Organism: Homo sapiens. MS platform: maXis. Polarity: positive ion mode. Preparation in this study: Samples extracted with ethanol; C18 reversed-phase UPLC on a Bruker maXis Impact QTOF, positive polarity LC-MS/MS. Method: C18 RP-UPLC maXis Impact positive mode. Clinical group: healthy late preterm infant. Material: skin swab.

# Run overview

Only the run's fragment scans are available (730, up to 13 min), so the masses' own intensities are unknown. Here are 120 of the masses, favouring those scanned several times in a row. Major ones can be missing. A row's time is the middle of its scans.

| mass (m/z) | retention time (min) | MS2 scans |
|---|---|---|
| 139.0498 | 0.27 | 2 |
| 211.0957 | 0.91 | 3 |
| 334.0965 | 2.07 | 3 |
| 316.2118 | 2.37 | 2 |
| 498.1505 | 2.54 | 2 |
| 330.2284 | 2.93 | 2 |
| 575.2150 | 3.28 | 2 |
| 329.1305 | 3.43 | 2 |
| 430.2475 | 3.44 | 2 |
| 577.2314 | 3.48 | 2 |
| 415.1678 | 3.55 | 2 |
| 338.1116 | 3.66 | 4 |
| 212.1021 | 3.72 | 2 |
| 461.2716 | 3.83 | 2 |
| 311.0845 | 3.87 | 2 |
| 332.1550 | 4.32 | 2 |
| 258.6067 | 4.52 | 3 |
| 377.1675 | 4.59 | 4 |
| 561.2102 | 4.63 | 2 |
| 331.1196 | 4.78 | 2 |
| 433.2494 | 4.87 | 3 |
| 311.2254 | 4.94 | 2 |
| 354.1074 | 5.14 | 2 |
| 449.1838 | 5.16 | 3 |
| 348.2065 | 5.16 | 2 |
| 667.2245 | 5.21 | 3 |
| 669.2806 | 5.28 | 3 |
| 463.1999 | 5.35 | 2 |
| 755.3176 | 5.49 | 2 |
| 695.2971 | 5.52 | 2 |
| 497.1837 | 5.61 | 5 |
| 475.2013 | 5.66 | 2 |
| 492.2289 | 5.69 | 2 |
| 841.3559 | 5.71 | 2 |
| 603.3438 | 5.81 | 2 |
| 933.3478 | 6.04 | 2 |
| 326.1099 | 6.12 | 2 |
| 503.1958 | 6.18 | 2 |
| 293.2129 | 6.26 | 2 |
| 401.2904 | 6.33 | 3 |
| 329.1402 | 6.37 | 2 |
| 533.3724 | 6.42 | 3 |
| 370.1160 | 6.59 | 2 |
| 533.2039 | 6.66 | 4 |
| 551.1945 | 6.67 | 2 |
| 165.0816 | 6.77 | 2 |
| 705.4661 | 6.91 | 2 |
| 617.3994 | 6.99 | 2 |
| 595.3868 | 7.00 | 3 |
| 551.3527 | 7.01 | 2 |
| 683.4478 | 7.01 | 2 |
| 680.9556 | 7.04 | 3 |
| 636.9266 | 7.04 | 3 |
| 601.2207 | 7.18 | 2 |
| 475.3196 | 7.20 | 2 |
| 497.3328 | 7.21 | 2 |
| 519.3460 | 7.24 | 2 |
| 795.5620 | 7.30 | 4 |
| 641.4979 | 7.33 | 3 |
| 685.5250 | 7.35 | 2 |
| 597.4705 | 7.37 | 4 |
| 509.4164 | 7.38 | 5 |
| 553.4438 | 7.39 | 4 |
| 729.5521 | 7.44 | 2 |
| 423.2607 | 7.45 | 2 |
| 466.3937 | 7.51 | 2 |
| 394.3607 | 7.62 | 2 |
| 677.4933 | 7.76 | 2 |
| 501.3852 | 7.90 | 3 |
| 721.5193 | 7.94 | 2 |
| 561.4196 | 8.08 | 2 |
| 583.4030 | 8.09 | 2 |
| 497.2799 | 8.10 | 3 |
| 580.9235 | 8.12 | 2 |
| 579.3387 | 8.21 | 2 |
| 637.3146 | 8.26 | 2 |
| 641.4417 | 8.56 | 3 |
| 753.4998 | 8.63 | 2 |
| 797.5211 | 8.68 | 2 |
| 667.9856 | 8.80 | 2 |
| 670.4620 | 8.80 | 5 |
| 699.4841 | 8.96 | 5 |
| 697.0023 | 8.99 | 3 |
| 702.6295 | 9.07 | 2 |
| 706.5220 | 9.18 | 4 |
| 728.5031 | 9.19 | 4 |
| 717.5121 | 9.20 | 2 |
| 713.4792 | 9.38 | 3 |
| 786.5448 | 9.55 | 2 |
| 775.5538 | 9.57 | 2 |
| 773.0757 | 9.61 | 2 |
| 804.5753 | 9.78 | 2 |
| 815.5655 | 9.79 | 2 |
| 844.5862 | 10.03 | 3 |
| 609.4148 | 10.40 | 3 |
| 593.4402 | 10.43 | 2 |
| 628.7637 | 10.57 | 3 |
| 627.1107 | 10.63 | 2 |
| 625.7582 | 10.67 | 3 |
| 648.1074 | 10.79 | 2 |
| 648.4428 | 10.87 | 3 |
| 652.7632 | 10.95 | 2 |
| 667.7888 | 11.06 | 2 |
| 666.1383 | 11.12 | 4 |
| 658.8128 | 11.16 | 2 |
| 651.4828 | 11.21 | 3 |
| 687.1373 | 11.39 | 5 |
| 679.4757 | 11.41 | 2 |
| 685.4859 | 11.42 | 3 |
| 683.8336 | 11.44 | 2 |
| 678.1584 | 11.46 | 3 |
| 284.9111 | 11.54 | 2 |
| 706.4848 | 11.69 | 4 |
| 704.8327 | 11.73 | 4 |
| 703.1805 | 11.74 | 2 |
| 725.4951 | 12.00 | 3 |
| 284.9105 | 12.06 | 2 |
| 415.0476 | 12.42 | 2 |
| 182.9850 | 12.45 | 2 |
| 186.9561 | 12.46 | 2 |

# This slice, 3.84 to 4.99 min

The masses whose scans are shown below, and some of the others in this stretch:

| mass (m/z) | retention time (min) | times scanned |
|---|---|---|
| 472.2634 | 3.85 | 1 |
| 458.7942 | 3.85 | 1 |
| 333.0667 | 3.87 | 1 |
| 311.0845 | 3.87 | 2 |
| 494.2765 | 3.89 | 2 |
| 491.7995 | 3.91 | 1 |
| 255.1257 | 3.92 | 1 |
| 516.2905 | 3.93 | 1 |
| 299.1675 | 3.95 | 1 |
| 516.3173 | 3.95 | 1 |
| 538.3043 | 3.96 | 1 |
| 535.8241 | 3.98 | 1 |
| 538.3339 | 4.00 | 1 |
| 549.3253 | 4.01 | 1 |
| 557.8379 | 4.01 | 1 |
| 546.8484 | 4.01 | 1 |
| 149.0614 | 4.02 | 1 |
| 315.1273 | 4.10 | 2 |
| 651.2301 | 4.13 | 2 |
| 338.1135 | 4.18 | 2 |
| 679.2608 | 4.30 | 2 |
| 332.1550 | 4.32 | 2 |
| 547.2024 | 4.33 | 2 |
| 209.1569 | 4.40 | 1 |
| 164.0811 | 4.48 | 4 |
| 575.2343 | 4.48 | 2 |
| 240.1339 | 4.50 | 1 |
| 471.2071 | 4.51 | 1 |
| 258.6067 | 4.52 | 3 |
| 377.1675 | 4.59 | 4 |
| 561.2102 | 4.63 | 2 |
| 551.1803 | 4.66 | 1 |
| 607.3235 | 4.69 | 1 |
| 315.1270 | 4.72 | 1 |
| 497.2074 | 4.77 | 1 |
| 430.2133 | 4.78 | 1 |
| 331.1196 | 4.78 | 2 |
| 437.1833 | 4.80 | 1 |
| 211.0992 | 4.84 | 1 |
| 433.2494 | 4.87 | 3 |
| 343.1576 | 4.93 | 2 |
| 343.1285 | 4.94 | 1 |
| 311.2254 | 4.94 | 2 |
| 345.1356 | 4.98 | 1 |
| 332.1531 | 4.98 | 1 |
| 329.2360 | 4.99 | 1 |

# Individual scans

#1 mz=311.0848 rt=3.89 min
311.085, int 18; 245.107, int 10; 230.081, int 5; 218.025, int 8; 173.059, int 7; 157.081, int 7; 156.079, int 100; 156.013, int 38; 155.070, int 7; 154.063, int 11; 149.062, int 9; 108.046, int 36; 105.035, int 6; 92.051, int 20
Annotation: Best ion formula, uncertain: C12H15N4O4S+. A better scan would help confirm this.
Possible structures for C12H14N4O4S [M+H]+ (probability):
Sulfadimethoxine, COc1cc(NS(=O)(=O)c2ccc(N)cc2)nc(OC)n1: 0.17
Sulfadoxine, COc1ncnc(NS(=O)(=O)c2ccc(N)cc2)c1OC: 0.05
something else: 0.78
Fragment ions:
92.051 C6H6N+
105.035 C7H5O+
108.046 C6H6NO+
155.070 C8H11O3+
156.013 C6H6NO2S+
218.025 C6H8N3O4S+ (loss of C6H7N)
245.107 C12H13N4O2+ (loss of H2O2S)

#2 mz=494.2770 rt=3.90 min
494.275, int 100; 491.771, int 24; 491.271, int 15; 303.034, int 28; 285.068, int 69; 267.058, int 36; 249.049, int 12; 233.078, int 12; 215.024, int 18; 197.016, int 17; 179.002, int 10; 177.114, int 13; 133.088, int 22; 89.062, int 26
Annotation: Best ion formula, uncertain: C24H41NNaO8+. Another ion of the same compound would help confirm this. Some main peaks are unassigned, so the spectrum may be mixed.

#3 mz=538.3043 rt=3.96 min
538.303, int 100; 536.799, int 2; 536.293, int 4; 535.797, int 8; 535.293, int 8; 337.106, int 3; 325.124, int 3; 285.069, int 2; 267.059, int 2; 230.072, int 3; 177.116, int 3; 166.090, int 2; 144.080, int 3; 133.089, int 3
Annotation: Best ion formula, uncertain: C26H45NNaO9+. Another ion of the same compound would help confirm this.

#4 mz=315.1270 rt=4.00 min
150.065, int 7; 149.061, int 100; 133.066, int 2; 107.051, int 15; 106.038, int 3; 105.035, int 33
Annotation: Likely Diethylene glycol dibenzoate, O=C(OCCOCCOC(=O)c1ccccc1)c1ccccc1 or a close isomer (C18H18O5, [M+H]+).
Possible structures for C18H18O5 [M+H]+ (probability):
Diethylene glycol dibenzoate, O=C(OCCOCCOC(=O)c1ccccc1)c1ccccc1: 0.48
something else: 0.52
Fragment ions:
105.035 C7H5O+
107.051 C7H7O+
149.061 C9H9O2+

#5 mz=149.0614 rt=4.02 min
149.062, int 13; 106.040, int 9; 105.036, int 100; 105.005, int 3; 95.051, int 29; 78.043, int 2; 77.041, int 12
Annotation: Best ion formula, uncertain: C9H9O2+. A better scan would help confirm this. Some main peaks are unassigned, so the spectrum may be mixed.

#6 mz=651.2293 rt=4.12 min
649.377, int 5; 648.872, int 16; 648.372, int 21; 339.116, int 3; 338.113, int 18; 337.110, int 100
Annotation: Candidate ion formulas, none certain: C31H39O15+, score 0.23.

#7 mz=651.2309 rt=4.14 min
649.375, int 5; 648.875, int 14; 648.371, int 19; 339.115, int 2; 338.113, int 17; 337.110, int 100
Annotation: Candidate ion formulas, none certain: C31H39O15+, score 0.19.

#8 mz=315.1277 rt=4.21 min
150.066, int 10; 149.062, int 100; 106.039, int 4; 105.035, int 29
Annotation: Likely Diethylene glycol dibenzoate, O=C(OCCOCCOC(=O)c1ccccc1)c1ccccc1 or a close isomer (C18H18O5, [M+H]+).
Possible structures for C18H18O5 [M+H]+ (probability):
Diethylene glycol dibenzoate, O=C(OCCOCCOC(=O)c1ccccc1)c1ccccc1: 0.48
something else: 0.52
Fragment ions:
105.035 C7H5O+
149.062 C9H9O2+

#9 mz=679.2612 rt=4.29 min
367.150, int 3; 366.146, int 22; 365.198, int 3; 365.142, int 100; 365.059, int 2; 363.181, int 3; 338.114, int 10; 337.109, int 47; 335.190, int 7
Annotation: Candidate ion formulas, none certain: C33H43O15+, score 0.49.

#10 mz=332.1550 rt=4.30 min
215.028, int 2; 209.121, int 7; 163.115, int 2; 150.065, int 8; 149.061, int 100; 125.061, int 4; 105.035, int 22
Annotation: No confident match or formula.

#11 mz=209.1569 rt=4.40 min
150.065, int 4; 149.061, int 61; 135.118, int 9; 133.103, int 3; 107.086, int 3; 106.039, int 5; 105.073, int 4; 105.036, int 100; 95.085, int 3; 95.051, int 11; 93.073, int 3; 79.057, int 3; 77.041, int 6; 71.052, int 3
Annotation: Low-mass fragments fit 135.118 C10H15+, 95.051 C6H7O+.

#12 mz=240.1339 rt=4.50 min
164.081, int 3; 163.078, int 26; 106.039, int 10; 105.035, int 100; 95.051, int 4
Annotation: Candidate ion formulas, none certain: C11H18N3O3+, score 0.72. The first would be C11H17N3O3 as [M+H]+. Assuming C11H18N3O3+: assigned ions: 163.078 C10H11O2+, 105.035 C7H5O+, 95.051 C6H7O+.

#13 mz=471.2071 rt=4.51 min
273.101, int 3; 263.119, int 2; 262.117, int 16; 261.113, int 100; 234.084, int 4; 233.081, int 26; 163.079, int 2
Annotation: Best ion formula, uncertain: C26H31O8+. A better scan would help confirm this.
Fragment ions:
233.081 C13H13O4+
261.113 C15H17O4+

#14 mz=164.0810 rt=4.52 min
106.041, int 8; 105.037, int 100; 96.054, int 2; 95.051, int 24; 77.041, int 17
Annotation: Best ion formula, uncertain: C10H11O2+. The selected precursor is its M+1 isotope peak.

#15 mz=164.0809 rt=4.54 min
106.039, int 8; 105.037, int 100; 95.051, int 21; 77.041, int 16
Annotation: Best ion formula, uncertain: C10H11O2+. The selected precursor is its M+1 isotope peak.

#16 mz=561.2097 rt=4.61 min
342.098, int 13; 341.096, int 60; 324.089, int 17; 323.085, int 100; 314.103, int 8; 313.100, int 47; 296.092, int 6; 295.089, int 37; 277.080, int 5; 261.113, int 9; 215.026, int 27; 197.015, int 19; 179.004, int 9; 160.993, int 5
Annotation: Candidate ion formulas, none certain: C27H33N2O11+, score 0.36.

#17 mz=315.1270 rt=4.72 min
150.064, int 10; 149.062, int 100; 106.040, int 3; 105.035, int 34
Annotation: Likely Diethylene glycol dibenzoate, O=C(OCCOCCOC(=O)c1ccccc1)c1ccccc1 or a close isomer (C18H18O5, [M+H]+).
Possible structures for C18H18O5 [M+H]+ (probability):
Diethylene glycol dibenzoate, O=C(OCCOCCOC(=O)c1ccccc1)c1ccccc1: 0.48
something else: 0.52
Fragment ions:
105.035 C7H5O+
149.062 C9H9O2+

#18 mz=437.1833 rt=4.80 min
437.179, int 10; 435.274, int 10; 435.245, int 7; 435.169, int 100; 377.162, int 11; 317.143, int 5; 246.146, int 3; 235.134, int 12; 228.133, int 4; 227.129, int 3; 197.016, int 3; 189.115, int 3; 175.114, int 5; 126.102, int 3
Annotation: Best ion formula, uncertain: C20H30NaO9+. A better scan would help confirm this. Some main peaks are unassigned, so the spectrum may be mixed.

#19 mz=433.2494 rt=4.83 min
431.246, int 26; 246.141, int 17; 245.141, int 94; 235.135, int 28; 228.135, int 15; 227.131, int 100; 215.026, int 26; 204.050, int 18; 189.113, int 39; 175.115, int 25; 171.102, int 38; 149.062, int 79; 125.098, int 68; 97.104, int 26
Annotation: Candidate ion formulas, none certain: C19H37N4O5S+, score 0.12.

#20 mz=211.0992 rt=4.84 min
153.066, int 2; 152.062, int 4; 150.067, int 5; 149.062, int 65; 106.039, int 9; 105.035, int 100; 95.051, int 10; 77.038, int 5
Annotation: Likely 2-(2-Hydroxyethoxy)ethyl benzoate, O=C(OCCOCCO)c1ccccc1 (C11H14O4, [M+H]+). Likely class: Benzene and substituted derivatives.
Possible structures for C11H14O4 [M+H]+ (probability):
2-(2-Hydroxyethoxy)ethyl benzoate, O=C(OCCOCCO)c1ccccc1: 0.75
something else: 0.25
Fragment ions:
77.038 C6H5+ phenyl
95.051 C6H7O+
105.035 C7H5O+ benzoyl
149.062 C9H9O2+ (piece *CCOC(=O)c1ccccc1)

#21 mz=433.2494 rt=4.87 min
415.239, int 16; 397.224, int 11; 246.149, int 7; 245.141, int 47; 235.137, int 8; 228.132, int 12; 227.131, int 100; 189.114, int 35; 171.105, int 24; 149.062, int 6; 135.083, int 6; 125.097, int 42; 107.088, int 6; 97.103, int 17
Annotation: Losses from the precursor: H2O to 415.239. Low-mass fragments fit 97.103 C7H13+.

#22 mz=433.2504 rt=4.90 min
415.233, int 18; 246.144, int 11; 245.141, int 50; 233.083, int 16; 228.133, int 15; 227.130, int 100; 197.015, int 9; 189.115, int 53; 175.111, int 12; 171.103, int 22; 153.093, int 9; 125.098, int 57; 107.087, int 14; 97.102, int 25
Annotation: Low-mass fragments fit 107.087 C8H11+, 97.102 C7H13+.

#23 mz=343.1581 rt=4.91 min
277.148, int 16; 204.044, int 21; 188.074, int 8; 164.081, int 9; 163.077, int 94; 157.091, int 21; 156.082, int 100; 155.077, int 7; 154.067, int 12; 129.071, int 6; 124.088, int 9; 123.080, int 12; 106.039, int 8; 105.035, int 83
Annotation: The ion is C20H23O5+. A better scan would help confirm this.
Fragment ions:
105.035 C7H5O+
123.080 C8H11O+
129.071 C10H9+
163.077 C10H11O2+

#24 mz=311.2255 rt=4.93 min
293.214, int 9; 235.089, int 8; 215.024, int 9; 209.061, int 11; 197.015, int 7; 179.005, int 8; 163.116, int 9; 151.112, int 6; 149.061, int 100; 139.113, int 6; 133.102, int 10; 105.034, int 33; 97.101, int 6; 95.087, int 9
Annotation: Best ion formula, uncertain: C18H31O4+. A better scan would help confirm this.
Fragment ions:
95.087 C7H11+
97.101 C7H13+
105.034 C7H5O+
133.102 C10H13+
139.113 C9H15O+
149.061 C9H9O2+
151.112 C10H15O+
293.214 C18H29O3+ (loss of H2O)

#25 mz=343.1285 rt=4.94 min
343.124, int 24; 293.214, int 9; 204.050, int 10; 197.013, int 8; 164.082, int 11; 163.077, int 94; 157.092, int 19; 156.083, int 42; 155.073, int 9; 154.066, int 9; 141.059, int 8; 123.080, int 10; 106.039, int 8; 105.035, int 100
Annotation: Best ion formula, uncertain: C13H24N2NaO5S+. This spectrum alone may not be enough to confirm it.
Fragment ions:
105.035 C7H5O+
123.080 C8H11O+
204.050 C11H10NOS+

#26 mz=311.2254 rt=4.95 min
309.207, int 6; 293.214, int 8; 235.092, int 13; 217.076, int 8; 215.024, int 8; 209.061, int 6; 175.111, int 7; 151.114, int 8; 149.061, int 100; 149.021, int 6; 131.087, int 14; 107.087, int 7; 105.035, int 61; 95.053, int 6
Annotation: The ion is C18H31O4+. A better scan would help confirm this.
Fragment ions:
105.035 C7H5O+
107.087 C8H11+
131.087 C10H11+
149.061 C9H9O2+
293.214 C18H29O3+ (loss of H2O)

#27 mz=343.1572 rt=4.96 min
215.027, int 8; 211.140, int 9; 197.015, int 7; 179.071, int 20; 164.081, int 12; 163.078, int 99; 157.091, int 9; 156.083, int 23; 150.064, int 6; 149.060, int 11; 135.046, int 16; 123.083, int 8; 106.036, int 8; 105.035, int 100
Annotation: The ion is C20H23O5+. A better scan would help confirm this. Some main peaks are unassigned, so the spectrum may be mixed.

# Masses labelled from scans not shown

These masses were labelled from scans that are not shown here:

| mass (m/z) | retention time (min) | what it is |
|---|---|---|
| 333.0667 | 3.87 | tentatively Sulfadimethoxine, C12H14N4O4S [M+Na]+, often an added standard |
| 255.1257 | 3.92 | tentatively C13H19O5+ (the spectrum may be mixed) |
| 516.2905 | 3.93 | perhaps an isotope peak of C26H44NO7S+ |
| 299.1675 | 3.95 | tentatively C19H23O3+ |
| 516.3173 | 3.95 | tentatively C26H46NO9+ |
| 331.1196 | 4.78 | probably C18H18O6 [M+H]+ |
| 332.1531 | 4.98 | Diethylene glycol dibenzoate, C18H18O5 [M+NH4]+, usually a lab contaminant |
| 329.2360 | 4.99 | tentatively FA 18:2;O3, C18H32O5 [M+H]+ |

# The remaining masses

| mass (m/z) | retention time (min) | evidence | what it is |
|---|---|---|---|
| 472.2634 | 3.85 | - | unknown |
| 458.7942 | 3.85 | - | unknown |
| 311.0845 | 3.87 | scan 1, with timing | probably [M+H]+ of the molecule that gives 333.0667 (tentatively Sulfadimethoxine), often an added standard |
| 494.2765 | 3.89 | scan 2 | tentatively C24H41NNaO8+ (the spectrum may be mixed) |
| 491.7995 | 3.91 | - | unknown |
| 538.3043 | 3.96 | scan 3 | tentatively C26H45NNaO9+ |
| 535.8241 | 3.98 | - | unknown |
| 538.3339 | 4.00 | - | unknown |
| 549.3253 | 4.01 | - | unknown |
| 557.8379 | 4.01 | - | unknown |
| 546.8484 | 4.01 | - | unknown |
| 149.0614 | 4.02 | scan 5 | tentatively C9H9O2+ (the spectrum may be mixed) |
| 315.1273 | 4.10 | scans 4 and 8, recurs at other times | likely Diethylene glycol dibenzoate or an isomer, C18H18O5 [M+H]+, usually a lab contaminant (perhaps background, or a peak's tail) |
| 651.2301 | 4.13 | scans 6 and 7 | unknown |
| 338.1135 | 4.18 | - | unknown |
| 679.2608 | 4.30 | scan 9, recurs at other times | unknown (perhaps background, or a peak's tail) |
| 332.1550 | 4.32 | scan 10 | unknown |
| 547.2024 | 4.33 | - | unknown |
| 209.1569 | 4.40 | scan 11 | unknown |
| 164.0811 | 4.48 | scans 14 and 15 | perhaps an isotope peak of C10H11O2+ |
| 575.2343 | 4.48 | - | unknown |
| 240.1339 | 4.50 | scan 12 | unknown |
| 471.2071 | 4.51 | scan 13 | tentatively C26H31O8+ |
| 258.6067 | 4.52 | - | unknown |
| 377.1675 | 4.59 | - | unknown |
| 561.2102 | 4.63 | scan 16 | unknown |
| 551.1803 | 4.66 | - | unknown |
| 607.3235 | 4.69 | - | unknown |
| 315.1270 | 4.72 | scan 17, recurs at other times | likely Diethylene glycol dibenzoate or an isomer, C18H18O5 [M+H]+, usually a lab contaminant (perhaps background, or a peak's tail) |
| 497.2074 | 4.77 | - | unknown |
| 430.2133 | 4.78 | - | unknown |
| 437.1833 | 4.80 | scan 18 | tentatively C20H30NaO9+ (the spectrum may be mixed) |
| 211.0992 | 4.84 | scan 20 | likely 2-(2-Hydroxyethoxy)ethyl benzoate, C11H14O4 [M+H]+, usually a lab contaminant |
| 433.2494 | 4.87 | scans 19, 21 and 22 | unknown |
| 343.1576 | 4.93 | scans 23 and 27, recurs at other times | probably C20H23O5+ (perhaps background, or a peak's tail) |
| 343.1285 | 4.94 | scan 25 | tentatively C13H24N2NaO5S+ |
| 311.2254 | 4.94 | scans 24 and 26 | tentatively C18H31O4+ |
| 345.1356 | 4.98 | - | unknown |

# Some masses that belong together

- At 3.87 min, 2 masses probably come from one molecule, tentatively Sulfadimethoxine (C12H14N4O4S), often an added standard: 333.0667 [M+Na]+ and 311.0845 [M+H]+.